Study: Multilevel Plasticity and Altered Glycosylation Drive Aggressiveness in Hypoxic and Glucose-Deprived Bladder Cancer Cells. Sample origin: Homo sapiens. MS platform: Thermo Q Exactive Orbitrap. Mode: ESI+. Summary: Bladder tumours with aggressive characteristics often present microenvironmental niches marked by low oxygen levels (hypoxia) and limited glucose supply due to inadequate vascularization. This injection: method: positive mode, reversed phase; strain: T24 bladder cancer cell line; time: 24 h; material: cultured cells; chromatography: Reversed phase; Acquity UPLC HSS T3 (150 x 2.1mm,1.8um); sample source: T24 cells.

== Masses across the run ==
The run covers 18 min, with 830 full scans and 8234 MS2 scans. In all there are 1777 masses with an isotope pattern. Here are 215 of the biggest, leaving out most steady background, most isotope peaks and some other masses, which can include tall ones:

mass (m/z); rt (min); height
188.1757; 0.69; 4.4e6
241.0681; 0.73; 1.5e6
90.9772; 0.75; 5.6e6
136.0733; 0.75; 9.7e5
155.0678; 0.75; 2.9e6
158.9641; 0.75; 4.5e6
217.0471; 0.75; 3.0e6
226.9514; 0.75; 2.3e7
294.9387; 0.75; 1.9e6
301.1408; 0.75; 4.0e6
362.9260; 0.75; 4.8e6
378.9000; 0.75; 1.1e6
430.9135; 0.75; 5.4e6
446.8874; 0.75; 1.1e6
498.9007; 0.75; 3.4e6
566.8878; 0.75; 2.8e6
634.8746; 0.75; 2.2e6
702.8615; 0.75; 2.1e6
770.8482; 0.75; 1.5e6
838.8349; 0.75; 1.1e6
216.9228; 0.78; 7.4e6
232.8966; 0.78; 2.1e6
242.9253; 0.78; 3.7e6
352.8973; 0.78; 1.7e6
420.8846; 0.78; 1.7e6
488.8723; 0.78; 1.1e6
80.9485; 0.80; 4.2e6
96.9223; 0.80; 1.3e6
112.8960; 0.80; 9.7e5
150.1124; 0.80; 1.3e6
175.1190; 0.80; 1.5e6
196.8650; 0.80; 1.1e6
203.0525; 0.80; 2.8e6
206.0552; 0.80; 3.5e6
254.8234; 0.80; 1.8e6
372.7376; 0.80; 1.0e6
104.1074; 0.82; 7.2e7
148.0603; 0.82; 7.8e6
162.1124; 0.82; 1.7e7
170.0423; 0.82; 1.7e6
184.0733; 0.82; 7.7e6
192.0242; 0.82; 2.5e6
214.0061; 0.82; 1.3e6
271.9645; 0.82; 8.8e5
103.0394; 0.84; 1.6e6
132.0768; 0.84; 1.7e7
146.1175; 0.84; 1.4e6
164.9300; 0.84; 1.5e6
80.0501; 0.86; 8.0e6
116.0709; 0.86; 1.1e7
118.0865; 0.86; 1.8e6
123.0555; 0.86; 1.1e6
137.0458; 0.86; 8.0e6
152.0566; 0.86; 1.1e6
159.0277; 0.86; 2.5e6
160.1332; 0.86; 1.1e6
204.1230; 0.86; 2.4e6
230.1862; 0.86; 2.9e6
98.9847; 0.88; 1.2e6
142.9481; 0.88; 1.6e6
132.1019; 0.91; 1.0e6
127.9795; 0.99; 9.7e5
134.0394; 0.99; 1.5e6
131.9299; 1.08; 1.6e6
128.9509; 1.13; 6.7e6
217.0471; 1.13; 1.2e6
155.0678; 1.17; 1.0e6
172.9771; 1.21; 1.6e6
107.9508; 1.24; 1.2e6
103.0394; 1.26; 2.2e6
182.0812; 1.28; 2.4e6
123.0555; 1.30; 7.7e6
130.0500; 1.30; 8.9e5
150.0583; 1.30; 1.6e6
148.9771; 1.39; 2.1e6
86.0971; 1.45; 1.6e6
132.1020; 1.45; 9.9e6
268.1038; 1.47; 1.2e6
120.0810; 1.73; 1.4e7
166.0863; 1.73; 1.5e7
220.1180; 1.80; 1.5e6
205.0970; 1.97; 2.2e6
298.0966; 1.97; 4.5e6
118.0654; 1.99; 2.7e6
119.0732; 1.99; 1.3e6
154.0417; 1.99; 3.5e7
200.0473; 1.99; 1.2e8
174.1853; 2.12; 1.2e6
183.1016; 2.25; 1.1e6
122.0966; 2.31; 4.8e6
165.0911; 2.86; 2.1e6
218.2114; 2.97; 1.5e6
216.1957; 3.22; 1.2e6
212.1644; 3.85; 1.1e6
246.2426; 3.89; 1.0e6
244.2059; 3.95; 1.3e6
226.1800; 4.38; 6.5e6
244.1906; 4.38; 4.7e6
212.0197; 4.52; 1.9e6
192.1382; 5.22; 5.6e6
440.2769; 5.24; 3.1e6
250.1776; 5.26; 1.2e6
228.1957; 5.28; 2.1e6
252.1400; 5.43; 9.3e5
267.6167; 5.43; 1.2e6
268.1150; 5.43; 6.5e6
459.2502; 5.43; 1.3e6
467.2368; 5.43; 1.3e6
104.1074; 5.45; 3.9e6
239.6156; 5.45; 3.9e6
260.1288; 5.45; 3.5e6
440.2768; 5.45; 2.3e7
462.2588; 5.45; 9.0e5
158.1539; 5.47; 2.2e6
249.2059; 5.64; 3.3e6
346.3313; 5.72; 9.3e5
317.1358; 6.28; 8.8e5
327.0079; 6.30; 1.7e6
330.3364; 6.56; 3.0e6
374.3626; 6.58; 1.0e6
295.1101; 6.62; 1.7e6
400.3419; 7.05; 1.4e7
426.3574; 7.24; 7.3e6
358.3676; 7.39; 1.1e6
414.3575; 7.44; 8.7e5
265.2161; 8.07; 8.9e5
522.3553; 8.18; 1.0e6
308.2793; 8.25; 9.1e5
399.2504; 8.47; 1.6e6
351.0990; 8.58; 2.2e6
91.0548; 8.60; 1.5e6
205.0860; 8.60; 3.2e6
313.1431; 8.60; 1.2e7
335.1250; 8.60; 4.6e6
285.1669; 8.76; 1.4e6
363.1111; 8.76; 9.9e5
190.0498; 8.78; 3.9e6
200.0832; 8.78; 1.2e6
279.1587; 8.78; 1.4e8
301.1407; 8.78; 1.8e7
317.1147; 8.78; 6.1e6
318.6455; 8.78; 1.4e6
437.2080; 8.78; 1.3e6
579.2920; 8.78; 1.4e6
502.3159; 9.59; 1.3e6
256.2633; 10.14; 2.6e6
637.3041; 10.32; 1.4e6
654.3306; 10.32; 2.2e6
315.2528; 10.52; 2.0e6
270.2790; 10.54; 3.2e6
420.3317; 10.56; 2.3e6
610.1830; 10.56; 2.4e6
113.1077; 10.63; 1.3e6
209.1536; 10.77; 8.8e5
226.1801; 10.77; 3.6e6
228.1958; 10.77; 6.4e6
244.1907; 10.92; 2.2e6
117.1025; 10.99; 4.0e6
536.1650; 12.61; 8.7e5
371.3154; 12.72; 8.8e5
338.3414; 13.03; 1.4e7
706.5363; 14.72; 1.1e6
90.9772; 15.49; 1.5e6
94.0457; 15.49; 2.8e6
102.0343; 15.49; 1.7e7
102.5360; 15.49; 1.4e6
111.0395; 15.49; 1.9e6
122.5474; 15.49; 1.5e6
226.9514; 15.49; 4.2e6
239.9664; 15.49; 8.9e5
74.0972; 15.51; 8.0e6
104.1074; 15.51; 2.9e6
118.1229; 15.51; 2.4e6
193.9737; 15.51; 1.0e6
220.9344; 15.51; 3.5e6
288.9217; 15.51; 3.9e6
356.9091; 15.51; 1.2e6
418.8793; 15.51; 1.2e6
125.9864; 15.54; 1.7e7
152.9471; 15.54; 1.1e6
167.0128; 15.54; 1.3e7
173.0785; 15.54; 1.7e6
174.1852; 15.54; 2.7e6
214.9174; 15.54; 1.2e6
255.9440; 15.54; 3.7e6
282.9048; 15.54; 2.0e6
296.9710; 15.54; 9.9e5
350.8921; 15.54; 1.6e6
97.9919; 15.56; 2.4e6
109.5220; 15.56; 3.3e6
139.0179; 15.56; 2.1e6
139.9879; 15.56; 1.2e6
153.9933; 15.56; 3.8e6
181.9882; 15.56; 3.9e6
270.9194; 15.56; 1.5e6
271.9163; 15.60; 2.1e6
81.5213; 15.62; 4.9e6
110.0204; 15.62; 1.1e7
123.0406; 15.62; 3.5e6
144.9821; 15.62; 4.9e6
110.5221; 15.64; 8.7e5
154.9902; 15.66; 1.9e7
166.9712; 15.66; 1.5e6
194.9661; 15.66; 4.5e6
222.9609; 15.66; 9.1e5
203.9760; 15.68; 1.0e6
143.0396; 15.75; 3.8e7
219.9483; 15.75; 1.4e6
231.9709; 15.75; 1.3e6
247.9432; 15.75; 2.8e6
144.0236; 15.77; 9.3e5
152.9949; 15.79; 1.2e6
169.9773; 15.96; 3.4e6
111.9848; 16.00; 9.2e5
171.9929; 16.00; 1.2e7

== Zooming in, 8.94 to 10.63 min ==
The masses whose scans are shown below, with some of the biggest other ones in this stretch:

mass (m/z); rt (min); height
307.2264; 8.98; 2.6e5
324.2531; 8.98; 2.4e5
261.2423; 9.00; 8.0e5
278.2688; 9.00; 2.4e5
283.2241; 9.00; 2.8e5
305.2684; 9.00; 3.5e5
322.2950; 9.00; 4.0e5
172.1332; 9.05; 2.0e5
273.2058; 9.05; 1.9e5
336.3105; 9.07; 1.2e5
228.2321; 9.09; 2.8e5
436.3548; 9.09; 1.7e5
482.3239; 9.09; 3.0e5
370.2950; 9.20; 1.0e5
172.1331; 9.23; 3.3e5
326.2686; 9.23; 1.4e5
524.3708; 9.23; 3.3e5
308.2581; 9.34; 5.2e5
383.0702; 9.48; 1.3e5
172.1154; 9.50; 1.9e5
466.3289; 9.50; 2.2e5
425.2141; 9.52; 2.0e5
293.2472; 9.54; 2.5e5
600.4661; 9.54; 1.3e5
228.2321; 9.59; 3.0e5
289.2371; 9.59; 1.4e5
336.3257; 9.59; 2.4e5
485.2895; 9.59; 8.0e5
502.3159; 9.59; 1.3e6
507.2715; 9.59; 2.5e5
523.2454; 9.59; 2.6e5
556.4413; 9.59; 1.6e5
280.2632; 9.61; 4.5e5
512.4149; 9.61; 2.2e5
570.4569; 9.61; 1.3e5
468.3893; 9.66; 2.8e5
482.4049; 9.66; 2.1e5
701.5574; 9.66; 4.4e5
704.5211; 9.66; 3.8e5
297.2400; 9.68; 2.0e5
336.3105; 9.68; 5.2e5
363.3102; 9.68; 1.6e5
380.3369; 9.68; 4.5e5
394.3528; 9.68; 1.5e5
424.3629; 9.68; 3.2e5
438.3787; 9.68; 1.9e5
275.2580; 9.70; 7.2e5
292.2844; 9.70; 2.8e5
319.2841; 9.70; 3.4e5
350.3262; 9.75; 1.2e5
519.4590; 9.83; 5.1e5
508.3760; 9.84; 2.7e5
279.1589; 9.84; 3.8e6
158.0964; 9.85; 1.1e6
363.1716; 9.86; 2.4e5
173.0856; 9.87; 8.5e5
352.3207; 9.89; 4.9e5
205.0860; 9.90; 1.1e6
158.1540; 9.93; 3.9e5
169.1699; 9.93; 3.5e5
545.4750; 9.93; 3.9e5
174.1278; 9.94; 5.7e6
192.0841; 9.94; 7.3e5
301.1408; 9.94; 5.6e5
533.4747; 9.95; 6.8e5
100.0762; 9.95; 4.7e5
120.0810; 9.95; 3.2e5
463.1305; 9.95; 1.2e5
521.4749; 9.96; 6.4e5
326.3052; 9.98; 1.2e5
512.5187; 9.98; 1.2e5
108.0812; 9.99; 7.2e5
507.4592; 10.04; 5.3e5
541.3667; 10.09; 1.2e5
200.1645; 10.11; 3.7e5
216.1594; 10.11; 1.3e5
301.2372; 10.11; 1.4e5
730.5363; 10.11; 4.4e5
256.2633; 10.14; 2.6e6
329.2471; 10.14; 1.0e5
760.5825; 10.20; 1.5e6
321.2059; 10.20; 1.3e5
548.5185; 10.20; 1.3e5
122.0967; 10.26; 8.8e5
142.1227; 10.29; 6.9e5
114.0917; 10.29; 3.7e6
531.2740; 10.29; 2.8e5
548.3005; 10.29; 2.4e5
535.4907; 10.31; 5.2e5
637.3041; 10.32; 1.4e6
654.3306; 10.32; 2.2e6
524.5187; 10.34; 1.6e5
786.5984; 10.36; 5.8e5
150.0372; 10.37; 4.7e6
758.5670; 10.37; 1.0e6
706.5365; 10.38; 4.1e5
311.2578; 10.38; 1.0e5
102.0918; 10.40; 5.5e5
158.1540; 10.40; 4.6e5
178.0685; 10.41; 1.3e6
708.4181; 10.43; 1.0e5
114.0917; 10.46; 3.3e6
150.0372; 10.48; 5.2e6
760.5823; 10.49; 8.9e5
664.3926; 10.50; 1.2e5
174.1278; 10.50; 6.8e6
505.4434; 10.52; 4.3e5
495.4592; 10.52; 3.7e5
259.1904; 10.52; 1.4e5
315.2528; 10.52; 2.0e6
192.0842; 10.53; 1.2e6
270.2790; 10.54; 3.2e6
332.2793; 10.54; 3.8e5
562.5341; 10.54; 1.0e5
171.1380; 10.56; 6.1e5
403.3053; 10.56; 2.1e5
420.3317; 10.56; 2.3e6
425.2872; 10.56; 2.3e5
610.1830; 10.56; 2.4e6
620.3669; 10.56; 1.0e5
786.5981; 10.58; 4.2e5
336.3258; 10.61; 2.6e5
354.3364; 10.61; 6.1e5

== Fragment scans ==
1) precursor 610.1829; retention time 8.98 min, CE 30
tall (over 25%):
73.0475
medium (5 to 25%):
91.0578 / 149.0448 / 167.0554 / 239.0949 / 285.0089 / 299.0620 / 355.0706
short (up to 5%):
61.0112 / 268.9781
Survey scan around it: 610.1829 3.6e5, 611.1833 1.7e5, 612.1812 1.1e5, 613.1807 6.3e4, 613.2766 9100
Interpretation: Likely siloxane background ion. Estimated probability 0.95.

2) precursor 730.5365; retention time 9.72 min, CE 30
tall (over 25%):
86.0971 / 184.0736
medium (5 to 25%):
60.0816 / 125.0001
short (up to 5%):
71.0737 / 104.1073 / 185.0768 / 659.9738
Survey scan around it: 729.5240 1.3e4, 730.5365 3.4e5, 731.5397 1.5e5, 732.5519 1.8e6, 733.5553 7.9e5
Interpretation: [M+H]+ of PC 32:2, C40H76NO8P (rule-based lipid annotation).
Peak assignments: 60.0816 C3H10N+ | 86.0971 C5H12N+ | 125.0001 C2H6O4P+ | 184.0736 C5H15NO4P+

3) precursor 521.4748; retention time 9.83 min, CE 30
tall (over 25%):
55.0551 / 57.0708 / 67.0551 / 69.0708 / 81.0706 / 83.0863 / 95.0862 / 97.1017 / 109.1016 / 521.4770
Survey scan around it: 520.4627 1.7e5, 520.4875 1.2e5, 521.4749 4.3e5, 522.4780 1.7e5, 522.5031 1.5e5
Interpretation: Candidate ion formulas, none certain: C34H65OS+ 0.29. Fragments with one fitting formula: 109.1016 C8H13+, 97.1017 C7H13+, 95.0862 C7H11+, 83.0863 C6H11+, 81.0706 C6H9+, 69.0708 C5H9+, 67.0551 C5H7+, 57.0708 C4H9+, 55.0551 C4H7+.

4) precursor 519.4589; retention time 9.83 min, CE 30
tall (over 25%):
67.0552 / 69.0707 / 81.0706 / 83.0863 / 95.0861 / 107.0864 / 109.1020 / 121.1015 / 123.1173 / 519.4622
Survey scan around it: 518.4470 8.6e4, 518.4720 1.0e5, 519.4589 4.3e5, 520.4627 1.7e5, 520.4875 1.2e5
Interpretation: Candidate ion formulas, none certain: C34H63OS+ 0.09. Fragments with one fitting formula: 123.1173 C9H15+, 121.1015 C9H13+, 109.1020 C8H13+, 107.0864 C8H11+, 95.0861 C7H11+, 83.0863 C6H11+, 81.0706 C6H9+, 69.0707 C5H9+, 67.0552 C5H7+.

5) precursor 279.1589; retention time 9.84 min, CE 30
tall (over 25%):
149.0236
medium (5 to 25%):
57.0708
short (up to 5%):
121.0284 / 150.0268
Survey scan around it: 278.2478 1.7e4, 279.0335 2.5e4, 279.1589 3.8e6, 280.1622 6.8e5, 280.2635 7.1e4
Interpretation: [M+H]+ of C16H22O4; a weak lead is Dibutyl phthalate, CCCCOC(=O)c1ccccc1C(=O)OCCCC or something close to it. Estimated probability 0.68. Likely class: Benzene and substituted derivatives.
Peak assignments: 57.0708 C4H9+ | 149.0236 C8H5O3+

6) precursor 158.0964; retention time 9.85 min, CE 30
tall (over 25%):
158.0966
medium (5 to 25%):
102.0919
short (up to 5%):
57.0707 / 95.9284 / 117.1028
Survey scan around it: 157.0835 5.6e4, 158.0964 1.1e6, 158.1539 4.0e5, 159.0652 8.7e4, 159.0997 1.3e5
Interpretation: Ion formula probably C11H12N+. This scan alone may not settle the call.

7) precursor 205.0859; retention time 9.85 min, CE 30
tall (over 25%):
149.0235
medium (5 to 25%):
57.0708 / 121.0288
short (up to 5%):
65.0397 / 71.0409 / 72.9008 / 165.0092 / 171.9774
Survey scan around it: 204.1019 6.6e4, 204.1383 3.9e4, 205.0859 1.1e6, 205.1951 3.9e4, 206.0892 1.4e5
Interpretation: Likely Monobutyl phthalate, CCCCOC(=O)c1ccccc1C(=O)O or a close isomer (C12H14O4, [M+H-H2O]+). Estimated probability 0.86. Likely class: Benzene and substituted derivatives.
Peak assignments: 57.0708 C4H9+ | 121.0288 C7H5O2+ (C5H8O lost) | 149.0235 C8H5O3+ (C4H8 lost)
Possible structures for C12H14O4 [M+H-H2O]+ (probability): Monobutyl phthalate, CCCCOC(=O)c1ccccc1C(=O)O, p=41% | something else, p=59%

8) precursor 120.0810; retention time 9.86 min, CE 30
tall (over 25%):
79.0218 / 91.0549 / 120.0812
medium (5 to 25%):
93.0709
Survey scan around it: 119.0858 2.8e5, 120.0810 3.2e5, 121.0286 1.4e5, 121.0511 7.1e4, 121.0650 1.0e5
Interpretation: Ion formula C8H10N+; adduct and structure open. This scan alone may not settle the call.

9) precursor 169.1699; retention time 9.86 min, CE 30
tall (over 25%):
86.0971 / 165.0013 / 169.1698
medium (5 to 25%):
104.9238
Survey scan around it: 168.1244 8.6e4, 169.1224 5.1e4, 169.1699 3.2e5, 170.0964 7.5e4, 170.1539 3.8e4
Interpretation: Ion C10H21N2+, likely [M+H]+ of C10H20N2; structure open. Estimated probability 0.77.
Peak assignments: 86.0971 C5H12N+ (C5H9N lost) | 169.1698 C10H21N2+ precursor
Possible structures for C10H20N2 [M+H]+ (probability): 4-Piperidinopiperidine, C1CCN(C2CCNCC2)CC1, p=33% | something else, p=67%

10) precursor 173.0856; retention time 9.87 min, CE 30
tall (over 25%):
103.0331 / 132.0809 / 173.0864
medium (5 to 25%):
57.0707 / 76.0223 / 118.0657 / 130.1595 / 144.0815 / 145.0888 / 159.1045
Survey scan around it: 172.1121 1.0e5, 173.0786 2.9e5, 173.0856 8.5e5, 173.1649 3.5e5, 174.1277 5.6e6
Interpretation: Ion formula probably C6H13N4S+.

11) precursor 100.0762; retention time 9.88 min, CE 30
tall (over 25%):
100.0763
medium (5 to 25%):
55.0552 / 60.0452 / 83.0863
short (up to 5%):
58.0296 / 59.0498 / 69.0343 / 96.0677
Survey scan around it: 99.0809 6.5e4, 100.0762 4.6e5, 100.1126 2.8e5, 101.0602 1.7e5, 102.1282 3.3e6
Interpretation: Ion formula probably C5H10NO+. Estimated probability 0.88.
Peak assignments: 55.0552 C4H7+ (CH3NO lost) | 58.0296 C2H4NO+ (C3H6 lost) | 60.0452 C2H6NO+ (C3H4 lost) | 69.0343 C4H5O+ (CH5N lost) | 100.0763 C5H10NO+ precursor
Possible structures for C5H9NO [M+H]+ (probability): alpha-Valerolactam, CCCC1NC1=O, p=10% | something else, p=90%

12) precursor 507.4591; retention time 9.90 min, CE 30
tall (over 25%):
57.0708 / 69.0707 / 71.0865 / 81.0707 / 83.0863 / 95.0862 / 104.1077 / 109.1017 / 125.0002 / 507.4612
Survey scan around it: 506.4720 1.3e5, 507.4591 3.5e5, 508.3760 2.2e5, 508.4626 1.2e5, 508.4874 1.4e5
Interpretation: Fragments with one fitting formula: 109.1017 C8H13+, 104.1077 C5H14NO+, 95.0862 C7H11+, 83.0863 C6H11+, 81.0707 C6H9+, 71.0865 C5H11+, 69.0707 C5H9+, 57.0708 C4H9+. Commonly read as 104.1077 (choline), though other structures fit.

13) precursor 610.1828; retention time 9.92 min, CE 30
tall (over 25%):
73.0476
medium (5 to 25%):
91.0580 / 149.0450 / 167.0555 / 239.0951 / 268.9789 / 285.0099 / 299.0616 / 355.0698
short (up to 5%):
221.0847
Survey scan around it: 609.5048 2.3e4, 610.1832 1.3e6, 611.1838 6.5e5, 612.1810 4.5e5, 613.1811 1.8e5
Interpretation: Likely siloxane background ion. Estimated probability 0.95.

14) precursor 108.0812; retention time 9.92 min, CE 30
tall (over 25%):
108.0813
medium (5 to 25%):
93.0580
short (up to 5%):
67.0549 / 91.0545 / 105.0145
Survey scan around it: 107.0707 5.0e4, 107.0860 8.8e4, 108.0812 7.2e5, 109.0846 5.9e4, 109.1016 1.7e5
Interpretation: Ion C7H10N+, likely [M+H]+ of C7H9N; structure open. Estimated probability 0.71. Likely class: Benzene and substituted derivatives.
Peak assignments: 67.0549 C5H7+ (C2H3N lost) | 91.0545 C7H7+ (NH3 lost) | 93.0580 C6H7N+• | 108.0813 C7H10N+ precursor
Possible structures for C7H9N [M+H]+ (probability): o-Toluidine, Cc1ccccc1N, p=47% | 4-Methylaniline, Cc1ccc(N)cc1, p=6% | something else, p=47%

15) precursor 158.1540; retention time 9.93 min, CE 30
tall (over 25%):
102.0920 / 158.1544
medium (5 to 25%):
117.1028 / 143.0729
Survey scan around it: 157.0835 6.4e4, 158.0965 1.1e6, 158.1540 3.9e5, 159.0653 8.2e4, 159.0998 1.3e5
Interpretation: Ion C9H20NO+, likely [M+H]+ of C9H19NO; structure open. Estimated probability 0.74. The spectrum may be mixed.
Peak assignments: 102.0920 C5H12NO+ (C4H8 lost) | 158.1544 C9H20NO+ precursor

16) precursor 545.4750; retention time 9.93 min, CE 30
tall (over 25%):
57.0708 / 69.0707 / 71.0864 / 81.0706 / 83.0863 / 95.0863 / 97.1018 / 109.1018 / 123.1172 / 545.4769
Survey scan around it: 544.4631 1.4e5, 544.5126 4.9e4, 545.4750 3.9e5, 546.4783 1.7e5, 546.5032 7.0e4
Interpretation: Candidate ion formulas, none certain: C36H65OS+ 0.34. Fragments with one fitting formula: 123.1172 C9H15+, 109.1018 C8H13+, 97.1018 C7H13+, 95.0863 C7H11+, 83.0863 C6H11+, 81.0706 C6H9+, 71.0864 C5H11+, 69.0707 C5H9+, 57.0708 C4H9+.

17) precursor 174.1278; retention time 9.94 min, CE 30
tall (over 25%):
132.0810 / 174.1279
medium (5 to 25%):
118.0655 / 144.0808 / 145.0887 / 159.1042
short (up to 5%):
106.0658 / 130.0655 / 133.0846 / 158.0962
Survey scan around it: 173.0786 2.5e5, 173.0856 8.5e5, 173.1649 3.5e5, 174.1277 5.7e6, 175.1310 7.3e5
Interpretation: Likely 2,2,4-Trimethyl-1,2-dihydroquinoline, CC1=CC(C)(C)Nc2ccccc21 (C12H15N, [M+H]+). Estimated probability 0.87. Likely class: Quinolines and derivatives.
Peak assignments: 118.0655 C8H8N+ (C4H8 lost) | 132.0810 C9H10N+ (C3H6 lost) | 144.0808 C10H10N+ (C2H6 lost) | 145.0887 C10H11N+• | 158.0962 C11H12N+ (CH4 lost) | 159.1042 C11H13N+• | 174.1279 C12H16N+ precursor
Possible structures for C12H15N [M+H]+ (probability): 2,2,4-Trimethyl-1,2-dihydroquinoline, CC1=CC(C)(C)Nc2ccccc21, p=87% | something else, p=13%

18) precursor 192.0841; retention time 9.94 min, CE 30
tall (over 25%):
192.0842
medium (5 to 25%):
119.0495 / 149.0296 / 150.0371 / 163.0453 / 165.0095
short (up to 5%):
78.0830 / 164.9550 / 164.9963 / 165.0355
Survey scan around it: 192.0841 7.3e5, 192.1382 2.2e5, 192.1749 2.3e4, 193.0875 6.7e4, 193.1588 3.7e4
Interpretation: Ion formula probably C11H14NS+. The call may need more than this one scan. Estimated probability 0.84.
Peak assignments: 149.0296 C8H7NS+• | 150.0371 C8H8NS+ (C3H6 lost) | 163.0453 C9H9NS+• | 192.0842 C11H14NS+ precursor

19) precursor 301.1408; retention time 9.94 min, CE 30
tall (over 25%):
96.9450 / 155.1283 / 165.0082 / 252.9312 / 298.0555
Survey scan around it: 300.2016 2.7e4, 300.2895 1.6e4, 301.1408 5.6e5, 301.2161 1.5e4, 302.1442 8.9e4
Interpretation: Ion formula probably C16H22NaO4+. This scan alone may not settle the call. Much of the strong signal is not assigned to this ion.

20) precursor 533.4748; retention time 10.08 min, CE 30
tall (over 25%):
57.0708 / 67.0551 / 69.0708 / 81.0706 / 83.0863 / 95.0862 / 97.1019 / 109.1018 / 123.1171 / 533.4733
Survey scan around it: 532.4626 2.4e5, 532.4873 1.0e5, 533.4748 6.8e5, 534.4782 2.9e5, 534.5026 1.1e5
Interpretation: Candidate ion formulas, none certain: C35H65OS+ 0.40. Fragments with one fitting formula: 123.1171 C9H15+, 109.1018 C8H13+, 97.1019 C7H13+, 95.0862 C7H11+, 83.0863 C6H11+, 81.0706 C6H9+, 69.0708 C5H9+, 67.0551 C5H7+, 57.0708 C4H9+.

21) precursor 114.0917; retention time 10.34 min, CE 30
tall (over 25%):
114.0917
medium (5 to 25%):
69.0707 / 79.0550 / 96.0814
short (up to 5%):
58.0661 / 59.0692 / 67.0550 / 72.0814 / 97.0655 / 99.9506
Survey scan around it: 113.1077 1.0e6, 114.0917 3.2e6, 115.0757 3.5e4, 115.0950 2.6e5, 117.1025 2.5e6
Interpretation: Ion formula C6H12NO+; adduct and structure open. Estimated probability 1.00.
Peak assignments: 58.0661 C3H8N+ (C3H4O lost) | 67.0550 C5H7+ (CH5NO lost) | 69.0707 C5H9+ (CH3NO lost) | 72.0814 C4H10N+ (C2H2O lost) | 79.0550 C6H7+ (H2O + NH3 lost) | 96.0814 C6H10N+ (H2O lost) | 97.0655 C6H9O+ (NH3 lost) | 114.0917 C6H12NO+ precursor

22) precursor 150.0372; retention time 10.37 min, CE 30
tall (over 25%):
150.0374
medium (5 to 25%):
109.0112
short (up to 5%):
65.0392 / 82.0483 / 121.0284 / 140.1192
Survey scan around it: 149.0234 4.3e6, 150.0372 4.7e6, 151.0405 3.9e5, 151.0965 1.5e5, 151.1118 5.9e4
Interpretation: Ion formula C8H8NS+; adduct and structure open. Estimated probability 1.00. Likely class: Benzothiazoles.
Peak assignments: 65.0392 C5H5+ (C3H3NS lost) | 109.0112 C6H5S+ (C2H3N lost) | 150.0374 C8H8NS+ precursor

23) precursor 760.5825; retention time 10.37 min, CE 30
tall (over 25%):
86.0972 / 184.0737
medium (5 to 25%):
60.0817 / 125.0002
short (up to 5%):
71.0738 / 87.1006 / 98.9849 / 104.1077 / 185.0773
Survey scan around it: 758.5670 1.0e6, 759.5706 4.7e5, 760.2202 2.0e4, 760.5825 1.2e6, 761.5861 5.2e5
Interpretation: phosphatidylcholine; PC 34:1; C42H82NO8P; [M+H]+.
Peak assignments: 60.0817 C3H10N+ | 86.0972 C5H12N+ | 125.0002 C2H6O4P+ | 184.0737 C5H15NO4P+

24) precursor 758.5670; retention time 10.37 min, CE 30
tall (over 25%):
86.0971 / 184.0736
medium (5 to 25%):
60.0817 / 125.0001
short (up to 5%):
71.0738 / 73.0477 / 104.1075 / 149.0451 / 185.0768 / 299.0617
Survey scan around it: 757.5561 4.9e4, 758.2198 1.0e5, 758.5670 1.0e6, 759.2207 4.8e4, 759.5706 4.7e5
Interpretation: phosphatidylcholine; PC 34:2; C42H80NO8P; [M+H]+.
Peak assignments: 60.0817 C3H10N+ | 86.0971 C5H12N+ | 125.0001 C2H6O4P+ | 184.0736 C5H15NO4P+

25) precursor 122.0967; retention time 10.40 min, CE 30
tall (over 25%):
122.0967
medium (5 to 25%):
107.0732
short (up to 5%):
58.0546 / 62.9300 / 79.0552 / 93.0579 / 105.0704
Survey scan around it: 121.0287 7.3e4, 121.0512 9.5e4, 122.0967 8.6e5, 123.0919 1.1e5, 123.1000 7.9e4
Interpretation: Ion C8H12N+, likely [M+H]+ of C8H11N; structure open. Estimated probability 0.96.
Peak assignments: 79.0552 C6H7+ (C2H5N lost) | 105.0704 C8H9+ (NH3 lost) | 107.0732 C7H9N+• | 122.0967 C8H12N+ precursor

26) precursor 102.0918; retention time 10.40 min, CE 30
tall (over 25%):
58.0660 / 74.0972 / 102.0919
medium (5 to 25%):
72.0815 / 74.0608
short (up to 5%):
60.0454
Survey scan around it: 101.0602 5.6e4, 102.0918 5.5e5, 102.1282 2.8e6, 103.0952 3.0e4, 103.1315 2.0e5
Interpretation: Ion formula C5H12NO+; adduct and structure open. Estimated probability 0.94.
Peak assignments: 58.0660 C3H8N+ (C2H4O lost) | 72.0815 C4H10N+ (CH2O lost) | 74.0608 C3H8NO+ (C2H4 lost) | 74.0972 C4H12N+ (CO lost) | 102.0919 C5H12NO+ precursor

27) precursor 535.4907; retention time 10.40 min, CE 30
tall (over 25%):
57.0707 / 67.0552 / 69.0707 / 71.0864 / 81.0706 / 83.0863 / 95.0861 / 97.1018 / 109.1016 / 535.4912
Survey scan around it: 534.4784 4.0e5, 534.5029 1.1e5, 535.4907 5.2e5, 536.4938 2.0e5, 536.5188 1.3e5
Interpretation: Candidate ion formulas, none certain: C35H67OS+ 0.42. Fragments with one fitting formula: 109.1016 C8H13+, 97.1018 C7H13+, 95.0861 C7H11+, 83.0863 C6H11+, 81.0706 C6H9+, 71.0864 C5H11+, 69.0707 C5H9+, 67.0552 C5H7+, 57.0707 C4H9+.

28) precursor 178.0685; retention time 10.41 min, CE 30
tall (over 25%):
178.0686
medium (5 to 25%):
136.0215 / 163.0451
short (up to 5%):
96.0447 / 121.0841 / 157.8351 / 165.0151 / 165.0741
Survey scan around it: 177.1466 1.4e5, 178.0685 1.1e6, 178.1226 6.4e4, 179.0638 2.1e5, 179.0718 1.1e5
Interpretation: Ion C10H12NS+, likely [M+H]+ of C10H11NS; structure open. Estimated probability 0.95.
Peak assignments: 136.0215 C7H6NS+ (C3H6 lost) | 163.0451 C9H9NS+• | 178.0686 C10H12NS+ precursor
Possible structures for C10H11NS [M+H]+ (probability): 2-propan-2-yl-1,3-benzothiazole, CC(C)c1nc2ccccc2s1, p=7% | 2-propan-2-ylthieno[2,3-b]pyridine, CC(C)c1cc2cccnc2s1, p=4% | something else, p=89%

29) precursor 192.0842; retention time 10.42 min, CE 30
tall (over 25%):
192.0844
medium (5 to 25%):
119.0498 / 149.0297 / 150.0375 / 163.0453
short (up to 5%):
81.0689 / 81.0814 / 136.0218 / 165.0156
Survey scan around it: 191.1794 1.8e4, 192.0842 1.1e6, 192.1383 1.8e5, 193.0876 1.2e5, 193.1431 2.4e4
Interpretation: Ion formula C11H14NS+; adduct and structure open. Estimated probability 0.99.
Peak assignments: 136.0218 C7H6NS+ (C4H8 lost) | 149.0297 C8H7NS+• | 150.0375 C8H8NS+ (C3H6 lost) | 163.0453 C9H9NS+• | 192.0844 C11H14NS+ precursor

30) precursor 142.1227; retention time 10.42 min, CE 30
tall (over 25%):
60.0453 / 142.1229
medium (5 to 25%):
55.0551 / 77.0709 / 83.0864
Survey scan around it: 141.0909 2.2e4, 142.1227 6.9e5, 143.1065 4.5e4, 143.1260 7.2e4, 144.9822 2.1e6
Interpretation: Ion C8H16NO+, likely [M+H]+ of C8H15NO; structure open. Estimated probability 0.91.
Peak assignments: 55.0551 C4H7+ (C4H9NO lost) | 60.0453 C2H6NO+ (C6H10 lost) | 83.0864 C6H11+ (C2H5NO lost) | 142.1229 C8H16NO+ precursor
Possible structures for C8H15NO [M+H]+ (probability): N-Cyclohexylacetamide, CC(=O)NC1CCCCC1, p=47% | something else, p=53%

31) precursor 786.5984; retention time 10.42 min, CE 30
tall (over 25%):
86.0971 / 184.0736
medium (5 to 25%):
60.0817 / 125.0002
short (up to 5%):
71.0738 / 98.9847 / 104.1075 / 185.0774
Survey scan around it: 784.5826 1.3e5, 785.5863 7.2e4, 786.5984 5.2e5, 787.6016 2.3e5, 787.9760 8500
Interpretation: phosphatidylcholine; PC 36:2; C44H84NO8P; [M+H]+.
Peak assignments: 60.0817 C3H10N+ | 86.0971 C5H12N+ | 125.0002 C2H6O4P+ | 184.0736 C5H15NO4P+

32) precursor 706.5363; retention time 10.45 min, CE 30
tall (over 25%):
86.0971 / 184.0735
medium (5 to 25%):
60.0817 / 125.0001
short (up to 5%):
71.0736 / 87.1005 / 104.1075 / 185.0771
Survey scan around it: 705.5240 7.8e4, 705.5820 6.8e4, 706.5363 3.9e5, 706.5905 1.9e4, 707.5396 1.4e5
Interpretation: Lipid: PC 30:0 (C38H76NO8P, [M+H]+).
Peak assignments: 60.0817 C3H10N+ | 86.0971 C5H12N+ | 125.0001 C2H6O4P+ | 184.0735 C5H15NO4P+

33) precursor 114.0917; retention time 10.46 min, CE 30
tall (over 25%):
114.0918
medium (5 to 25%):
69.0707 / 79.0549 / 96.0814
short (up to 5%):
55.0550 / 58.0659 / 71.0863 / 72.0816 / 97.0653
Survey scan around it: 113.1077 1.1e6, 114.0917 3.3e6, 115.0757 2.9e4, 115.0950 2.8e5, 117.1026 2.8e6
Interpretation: Ion formula C6H12NO+; adduct and structure open. Estimated probability 1.00.
Peak assignments: 55.0550 C4H7+ (C2H5NO lost) | 58.0659 C3H8N+ (C3H4O lost) | 69.0707 C5H9+ (CH3NO lost) | 71.0863 C5H11+ (HNCO lost) | 72.0816 C4H10N+ (C2H2O lost) | 79.0549 C6H7+ (H2O + NH3 lost) | 96.0814 C6H10N+ (H2O lost) | 97.0653 C6H9O+ (NH3 lost) | 114.0918 C6H12NO+ precursor

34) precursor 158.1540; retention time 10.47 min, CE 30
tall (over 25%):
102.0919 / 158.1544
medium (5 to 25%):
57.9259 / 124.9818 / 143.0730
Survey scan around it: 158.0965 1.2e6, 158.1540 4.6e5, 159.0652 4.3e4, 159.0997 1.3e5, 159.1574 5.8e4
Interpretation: Ion formula C9H20NO+; adduct and structure open. Estimated probability 0.98.
Peak assignments: 102.0919 C5H12NO+ (C4H8 lost) | 158.1544 C9H20NO+ precursor

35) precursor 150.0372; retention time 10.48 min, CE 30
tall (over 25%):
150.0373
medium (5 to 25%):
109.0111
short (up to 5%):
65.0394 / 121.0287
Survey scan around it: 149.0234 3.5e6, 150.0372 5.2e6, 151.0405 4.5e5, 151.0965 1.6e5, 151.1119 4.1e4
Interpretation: Ion formula C8H8NS+; adduct and structure open. Estimated probability 1.00. Likely class: Benzothiazoles.
Peak assignments: 65.0394 C5H5+ (C3H3NS lost) | 109.0111 C6H5S+ (C2H3N lost) | 150.0373 C8H8NS+ precursor

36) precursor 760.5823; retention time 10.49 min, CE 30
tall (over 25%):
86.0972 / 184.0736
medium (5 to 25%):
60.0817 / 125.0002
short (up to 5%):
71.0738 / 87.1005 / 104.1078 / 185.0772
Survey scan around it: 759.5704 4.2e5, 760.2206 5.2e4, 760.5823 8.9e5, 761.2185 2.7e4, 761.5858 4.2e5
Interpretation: Lipid: PC 34:1 (C42H82NO8P, [M+H]+). Only the total of carbons and double bonds is known.
Peak assignments: 60.0817 C3H10N+ | 86.0972 C5H12N+ | 125.0002 C2H6O4P+ | 184.0736 C5H15NO4P+

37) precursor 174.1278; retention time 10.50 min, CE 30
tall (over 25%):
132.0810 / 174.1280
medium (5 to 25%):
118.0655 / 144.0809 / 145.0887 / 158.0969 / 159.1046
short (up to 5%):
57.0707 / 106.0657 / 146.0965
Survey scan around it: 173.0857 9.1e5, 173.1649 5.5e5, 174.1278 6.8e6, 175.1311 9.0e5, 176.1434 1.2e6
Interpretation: C12H15N, seen as [M+H]+. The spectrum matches 2,2,4-Trimethyl-1,2-dihydroquinoline, CC1=CC(C)(C)Nc2ccccc21 (MSI level 2). No standard was run, so an isomer is possible. (Organoheterocyclic compounds > Quinolines and derivatives).
Peak assignments: 118.0655 C8H8N+ (C4H8 lost) | 132.0810 C9H10N+ (C3H6 lost) | 144.0809 C10H10N+ (C2H6 lost) | 145.0887 C10H11N+• | 158.0969 C11H12N+ (CH4 lost) | 159.1046 C11H13N+• | 174.1280 C12H16N+ precursor

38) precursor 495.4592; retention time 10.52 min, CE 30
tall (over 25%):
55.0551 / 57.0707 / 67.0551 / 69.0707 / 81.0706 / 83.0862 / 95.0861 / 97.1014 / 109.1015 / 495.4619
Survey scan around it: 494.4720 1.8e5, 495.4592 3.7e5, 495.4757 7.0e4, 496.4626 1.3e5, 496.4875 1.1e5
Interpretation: Ion formula probably C32H63OS+. Estimated probability 0.64.
Peak assignments: 55.0551 C4H7+ | 57.0707 C4H9+ | 67.0551 C5H7+ | 69.0707 C5H9+ | 81.0706 C6H9+ | 83.0862 C6H11+ | 95.0861 C7H11+ | 97.1014 C7H13+ | 109.1015 C8H13+ | 495.4619 C32H63OS+ precursor

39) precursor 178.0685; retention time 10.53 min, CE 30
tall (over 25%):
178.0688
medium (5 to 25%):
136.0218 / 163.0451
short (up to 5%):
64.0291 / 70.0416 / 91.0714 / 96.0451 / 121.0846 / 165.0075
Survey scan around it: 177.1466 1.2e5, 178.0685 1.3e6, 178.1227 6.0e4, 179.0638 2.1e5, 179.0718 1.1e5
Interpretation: Ion formula C10H12NS+; adduct and structure open. Estimated probability 0.99.
Peak assignments: 136.0218 C7H6NS+ (C3H6 lost) | 163.0451 C9H9NS+• | 178.0688 C10H12NS+ precursor

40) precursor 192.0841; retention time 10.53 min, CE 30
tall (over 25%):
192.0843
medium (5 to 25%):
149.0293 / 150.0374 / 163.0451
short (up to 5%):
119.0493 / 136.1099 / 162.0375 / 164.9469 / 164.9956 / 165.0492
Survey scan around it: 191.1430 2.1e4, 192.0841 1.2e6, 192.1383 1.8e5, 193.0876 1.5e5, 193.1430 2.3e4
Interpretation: Ion formula C11H14NS+; adduct and structure open. Estimated probability 0.99.
Peak assignments: 149.0293 C8H7NS+• | 150.0374 C8H8NS+ (C3H6 lost) | 162.0375 C9H8NS+ (C2H6 lost) | 163.0451 C9H9NS+• | 192.0843 C11H14NS+ precursor

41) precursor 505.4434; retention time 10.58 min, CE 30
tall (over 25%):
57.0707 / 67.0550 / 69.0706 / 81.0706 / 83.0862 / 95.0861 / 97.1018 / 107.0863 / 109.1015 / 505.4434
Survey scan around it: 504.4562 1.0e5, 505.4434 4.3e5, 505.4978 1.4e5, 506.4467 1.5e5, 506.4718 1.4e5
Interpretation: Level 4: C33H61OS+.
Peak assignments: 57.0707 C4H9+ | 67.0550 C5H7+ | 69.0706 C5H9+ | 81.0706 C6H9+ | 83.0862 C6H11+ | 95.0861 C7H11+ | 97.1018 C7H13+ | 107.0863 C8H11+ | 109.1015 C8H13+ | 505.4434 C33H61OS+ precursor

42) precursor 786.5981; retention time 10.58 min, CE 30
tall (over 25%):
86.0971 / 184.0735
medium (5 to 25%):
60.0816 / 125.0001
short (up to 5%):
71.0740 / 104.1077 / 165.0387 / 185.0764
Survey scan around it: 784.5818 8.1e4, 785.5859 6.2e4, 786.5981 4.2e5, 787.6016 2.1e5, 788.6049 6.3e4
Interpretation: phosphatidylcholine; PC 36:2; C44H84NO8P; [M+H]+.
Peak assignments: 60.0816 C3H10N+ | 86.0971 C5H12N+ | 125.0001 C2H6O4P+ | 184.0735 C5H15NO4P+

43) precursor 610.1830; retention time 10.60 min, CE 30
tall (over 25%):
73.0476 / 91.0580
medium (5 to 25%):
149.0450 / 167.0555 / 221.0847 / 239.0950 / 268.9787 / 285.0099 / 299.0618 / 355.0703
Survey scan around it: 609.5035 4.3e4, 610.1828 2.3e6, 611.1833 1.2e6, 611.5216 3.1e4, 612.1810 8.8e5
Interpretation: Likely siloxane background ion. Estimated probability 0.95.

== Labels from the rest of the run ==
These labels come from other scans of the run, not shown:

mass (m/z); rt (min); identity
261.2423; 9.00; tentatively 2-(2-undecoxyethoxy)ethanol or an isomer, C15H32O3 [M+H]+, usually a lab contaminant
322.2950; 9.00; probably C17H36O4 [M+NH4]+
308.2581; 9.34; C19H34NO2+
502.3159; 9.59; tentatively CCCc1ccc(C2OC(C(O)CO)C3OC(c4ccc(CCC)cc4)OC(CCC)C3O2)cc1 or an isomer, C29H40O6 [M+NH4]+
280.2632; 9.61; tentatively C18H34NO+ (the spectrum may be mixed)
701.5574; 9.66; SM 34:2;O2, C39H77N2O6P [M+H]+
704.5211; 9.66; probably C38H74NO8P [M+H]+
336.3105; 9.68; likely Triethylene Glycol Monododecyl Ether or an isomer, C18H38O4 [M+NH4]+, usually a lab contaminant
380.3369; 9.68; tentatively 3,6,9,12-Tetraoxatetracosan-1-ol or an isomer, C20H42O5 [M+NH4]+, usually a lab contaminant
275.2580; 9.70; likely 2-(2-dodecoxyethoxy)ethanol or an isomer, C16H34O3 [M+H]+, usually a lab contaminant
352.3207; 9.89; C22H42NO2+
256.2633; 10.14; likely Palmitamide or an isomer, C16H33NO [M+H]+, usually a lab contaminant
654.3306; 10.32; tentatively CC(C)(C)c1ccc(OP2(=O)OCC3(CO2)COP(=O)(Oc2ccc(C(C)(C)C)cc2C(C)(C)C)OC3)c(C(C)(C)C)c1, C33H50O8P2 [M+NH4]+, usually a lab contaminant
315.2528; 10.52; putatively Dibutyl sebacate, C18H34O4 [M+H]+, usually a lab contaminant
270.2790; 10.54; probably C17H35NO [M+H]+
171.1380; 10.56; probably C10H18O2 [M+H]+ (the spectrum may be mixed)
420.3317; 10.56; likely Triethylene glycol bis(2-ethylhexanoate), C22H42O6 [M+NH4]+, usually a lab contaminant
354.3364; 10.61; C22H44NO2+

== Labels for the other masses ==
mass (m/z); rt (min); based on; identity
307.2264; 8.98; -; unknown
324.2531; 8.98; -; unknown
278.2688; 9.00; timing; probably [M+NH4]+ of the molecule that gives 261.2423 (tentatively 2-(2-undecoxyethoxy)ethanol or an isomer), usually a lab contaminant
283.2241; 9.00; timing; probably [M+Na]+ of the molecule that gives 261.2423 (tentatively 2-(2-undecoxyethoxy)ethanol or an isomer), usually a lab contaminant
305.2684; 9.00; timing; probably [M+H]+ of the molecule that gives 322.2950 (C17H36O4)
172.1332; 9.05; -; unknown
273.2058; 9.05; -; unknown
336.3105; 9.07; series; probably a PEG-type polymer or detergent, in a series with steps of C2H4O
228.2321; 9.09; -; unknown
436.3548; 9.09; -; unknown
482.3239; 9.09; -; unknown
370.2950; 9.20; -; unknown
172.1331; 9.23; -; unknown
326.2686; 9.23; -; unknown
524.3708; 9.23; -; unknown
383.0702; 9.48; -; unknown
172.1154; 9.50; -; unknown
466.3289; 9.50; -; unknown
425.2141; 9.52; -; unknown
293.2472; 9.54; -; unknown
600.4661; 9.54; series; probably a PEG-type polymer or detergent, in a series with steps of C2H4O
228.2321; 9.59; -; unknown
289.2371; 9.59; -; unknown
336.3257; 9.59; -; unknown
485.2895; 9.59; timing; probably [M+H]+ of the molecule that gives 502.3159 (C29H40O6)
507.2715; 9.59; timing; probably [M+Na]+ of the molecule that gives 502.3159 (C29H40O6)
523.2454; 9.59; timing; probably [M+K]+ of the molecule that gives 502.3159 (C29H40O6)
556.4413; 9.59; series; probably a PEG-type polymer or detergent, in a series with steps of C2H4O
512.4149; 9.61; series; probably a PEG-type polymer or detergent, in a series with steps of C2H4O
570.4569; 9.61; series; probably a PEG-type polymer or detergent, in a series with steps of C2H4O
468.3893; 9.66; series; probably a PEG-type polymer or detergent, in a series with steps of C2H4O
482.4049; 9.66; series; probably a PEG-type polymer or detergent, in a series with steps of C2H4O
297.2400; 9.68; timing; probably [M+Na]+ of the molecule that gives 275.2580 (likely 2-(2-dodecoxyethoxy)ethanol or an isomer), usually a lab contaminant
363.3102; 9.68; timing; probably [M+H]+ of the molecule that gives 380.3369 (tentatively 3,6,9,12-Tetraoxatetracosan-1-ol or an isomer), usually a lab contaminant
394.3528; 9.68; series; probably a PEG-type polymer or detergent, in a series with steps of C2H4O
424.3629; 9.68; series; probably a PEG-type polymer or detergent, in a series with steps of C2H4O
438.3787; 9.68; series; probably a PEG-type polymer or detergent, in a series with steps of C2H4O
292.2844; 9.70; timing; probably [M+NH4]+ of the molecule that gives 275.2580 (likely 2-(2-dodecoxyethoxy)ethanol or an isomer), usually a lab contaminant
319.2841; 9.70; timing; probably [M+H]+ of the molecule that gives 336.3105 (likely Triethylene Glycol Monododecyl Ether or an isomer), usually a lab contaminant
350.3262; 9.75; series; probably a PEG-type polymer or detergent, in a series with steps of C2H4O
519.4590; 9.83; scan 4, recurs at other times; unknown (perhaps background, or a peak's tail)
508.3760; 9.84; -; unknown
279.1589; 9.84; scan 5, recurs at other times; tentatively Dibutyl phthalate or an isomer, C16H22O4 [M+H]+, usually a lab contaminant (perhaps background, or a peak's tail)
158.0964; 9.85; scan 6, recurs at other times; tentatively C11H12N+ (perhaps background, or a peak's tail)
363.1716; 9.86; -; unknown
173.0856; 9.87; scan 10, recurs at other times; tentatively C6H13N4S+ (perhaps background, or a peak's tail)
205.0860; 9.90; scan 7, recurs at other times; likely Monobutyl phthalate or an isomer, C12H14O4 [M+H-H2O]+, usually a lab contaminant (perhaps background, or a peak's tail)
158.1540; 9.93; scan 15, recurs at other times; probably C9H19NO [M+H]+ (the spectrum may be mixed) (perhaps background, or a peak's tail)
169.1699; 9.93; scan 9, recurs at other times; probably C10H20N2 [M+H]+ (perhaps background, or a peak's tail)
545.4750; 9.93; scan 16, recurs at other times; unknown (perhaps background, or a peak's tail)
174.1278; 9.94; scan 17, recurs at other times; likely 2,2,4-Trimethyl-1,2-dihydroquinoline, C12H15N [M+H]+, usually a lab contaminant (perhaps background, or a peak's tail)
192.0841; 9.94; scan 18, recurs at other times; tentatively C11H14NS+ (perhaps background, or a peak's tail)
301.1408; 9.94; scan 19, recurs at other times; tentatively C16H22NaO4+ (the spectrum may be mixed) (perhaps background, or a peak's tail)
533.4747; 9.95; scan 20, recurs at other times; unknown (perhaps background, or a peak's tail)
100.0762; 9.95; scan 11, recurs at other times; tentatively C5H10NO+ (perhaps background, or a peak's tail)
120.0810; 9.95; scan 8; probably C8H10N+
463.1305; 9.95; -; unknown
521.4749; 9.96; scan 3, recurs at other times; unknown (perhaps background, or a peak's tail)
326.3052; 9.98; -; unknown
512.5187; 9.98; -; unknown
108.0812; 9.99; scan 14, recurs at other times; probably C7H9N [M+H]+ (perhaps background, or a peak's tail)
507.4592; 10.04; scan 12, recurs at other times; unknown (perhaps background, or a peak's tail)
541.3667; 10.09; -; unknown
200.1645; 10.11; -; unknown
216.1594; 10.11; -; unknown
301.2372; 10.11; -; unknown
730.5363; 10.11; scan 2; PC 32:2, C40H76NO8P [M+H]+
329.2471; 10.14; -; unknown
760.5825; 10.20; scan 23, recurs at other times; PC 34:1, C42H82NO8P [M+H]+ (perhaps background, or a peak's tail)
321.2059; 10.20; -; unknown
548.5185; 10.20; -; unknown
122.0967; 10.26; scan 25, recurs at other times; probably C8H11N [M+H]+ (perhaps background, or a peak's tail)
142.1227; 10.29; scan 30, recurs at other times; probably C8H15NO [M+H]+ (perhaps background, or a peak's tail)
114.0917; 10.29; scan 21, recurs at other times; C6H12NO+ (perhaps background, or a peak's tail)
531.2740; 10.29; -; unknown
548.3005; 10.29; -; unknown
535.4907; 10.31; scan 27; unknown
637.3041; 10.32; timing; probably [M+H]+ of the molecule that gives 654.3306 (C33H50O8P2), usually a lab contaminant
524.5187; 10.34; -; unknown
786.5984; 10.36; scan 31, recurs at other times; PC 36:2, C44H84NO8P [M+H]+ (perhaps background, or a peak's tail)
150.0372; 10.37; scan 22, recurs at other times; C8H8NS+ (perhaps background, or a peak's tail)
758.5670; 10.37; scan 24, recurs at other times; PC 34:2, C42H80NO8P [M+H]+ (perhaps background, or a peak's tail)
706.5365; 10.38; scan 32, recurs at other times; PC 30:0, C38H76NO8P [M+H]+ (perhaps background, or a peak's tail)
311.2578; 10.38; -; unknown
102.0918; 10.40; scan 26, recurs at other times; C5H12NO+ (perhaps background, or a peak's tail)
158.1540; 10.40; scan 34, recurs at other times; C9H20NO+ (perhaps background, or a peak's tail)
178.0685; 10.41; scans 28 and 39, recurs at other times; probably C10H11NS [M+H]+ (perhaps background, or a peak's tail)
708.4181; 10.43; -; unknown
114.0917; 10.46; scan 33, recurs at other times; C6H12NO+ (perhaps background, or a peak's tail)
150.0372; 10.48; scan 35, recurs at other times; C8H8NS+ (perhaps background, or a peak's tail)
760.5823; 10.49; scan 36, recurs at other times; PC 34:1, C42H82NO8P [M+H]+ (perhaps background, or a peak's tail)
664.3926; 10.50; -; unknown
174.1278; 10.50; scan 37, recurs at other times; putatively 2,2,4-Trimethyl-1,2-dihydroquinoline, C12H15N [M+H]+, usually a lab contaminant (perhaps background, or a peak's tail)
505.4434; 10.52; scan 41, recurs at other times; C33H61OS+ (perhaps background, or a peak's tail)
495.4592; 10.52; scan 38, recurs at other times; tentatively C32H63OS+ (perhaps background, or a peak's tail)
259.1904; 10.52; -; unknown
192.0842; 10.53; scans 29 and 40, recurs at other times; C11H14NS+ (perhaps background, or a peak's tail)
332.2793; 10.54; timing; probably [M+NH4]+ of the molecule that gives 315.2528 (putatively Dibutyl sebacate), usually a lab contaminant
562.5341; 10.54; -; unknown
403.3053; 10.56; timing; probably [M+H]+ of the molecule that gives 420.3317 (likely Triethylene glycol bis(2-ethylhexanoate)), usually a lab contaminant
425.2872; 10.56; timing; probably [M+Na]+ of the molecule that gives 420.3317 (likely Triethylene glycol bis(2-ethylhexanoate)), usually a lab contaminant
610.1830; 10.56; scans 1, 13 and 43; probably a siloxane background ion
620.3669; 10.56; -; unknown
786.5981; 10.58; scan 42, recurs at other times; PC 36:2, C44H84NO8P [M+H]+ (perhaps background, or a peak's tail)
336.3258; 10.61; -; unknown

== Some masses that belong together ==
- At 9.00 min, 3 masses probably come from one molecule, tentatively 2-(2-undecoxyethoxy)ethanol or an isomer (C15H32O3), usually a lab contaminant: 261.2423 [M+H]+, 283.2241 [M+Na]+ and 278.2688 [M+NH4]+.
- At 9.00 min, 2 masses probably come from one molecule, C17H36O4: 322.2950 [M+NH4]+ and 305.2684 [M+H]+.
- At 9.59 min, 4 masses probably come from one molecule, tentatively CCCc1ccc(C2OC(C(O)CO)C3OC(c4ccc(CCC)cc4)OC(CCC)C3O2)cc1 or an isomer (C29H40O6): 502.3159 [M+NH4]+, 485.2895 [M+H]+, 507.2715 [M+Na]+ and 523.2454 [M+K]+.
- At 9.68 min, 2 masses probably come from one molecule, likely Triethylene Glycol Monododecyl Ether or an isomer (C18H38O4), usually a lab contaminant: 336.3105 [M+NH4]+ and 319.2841 [M+H]+.
- At 9.68 min, 2 masses probably come from one molecule, tentatively 3,6,9,12-Tetraoxatetracosan-1-ol or an isomer (C20H42O5), usually a lab contaminant: 380.3369 [M+NH4]+ and 363.3102 [M+H]+.
- At 9.70 min, 3 masses probably come from one molecule, likely 2-(2-dodecoxyethoxy)ethanol or an isomer (C16H34O3), usually a lab contaminant: 275.2580 [M+H]+, 297.2400 [M+Na]+ and 292.2844 [M+NH4]+.
- At 10.32 min, 2 masses probably come from one molecule, tentatively CC(C)(C)c1ccc(OP2(=O)OCC3(CO2)COP(=O)(Oc2ccc(C(C)(C)C)cc2C(C)(C)C)OC3)c(C(C)(C)C)c1 (C33H50O8P2), usually a lab contaminant: 654.3306 [M+NH4]+ and 637.3041 [M+H]+.
- At 10.52 min, 2 masses probably come from one molecule, putatively Dibutyl sebacate (C18H34O4), usually a lab contaminant: 315.2528 [M+H]+ and 332.2793 [M+NH4]+.
- At 10.56 min, 3 masses probably come from one molecule, likely Triethylene glycol bis(2-ethylhexanoate) (C22H42O6), usually a lab contaminant: 420.3317 [M+NH4]+, 403.3053 [M+H]+ and 425.2872 [M+Na]+.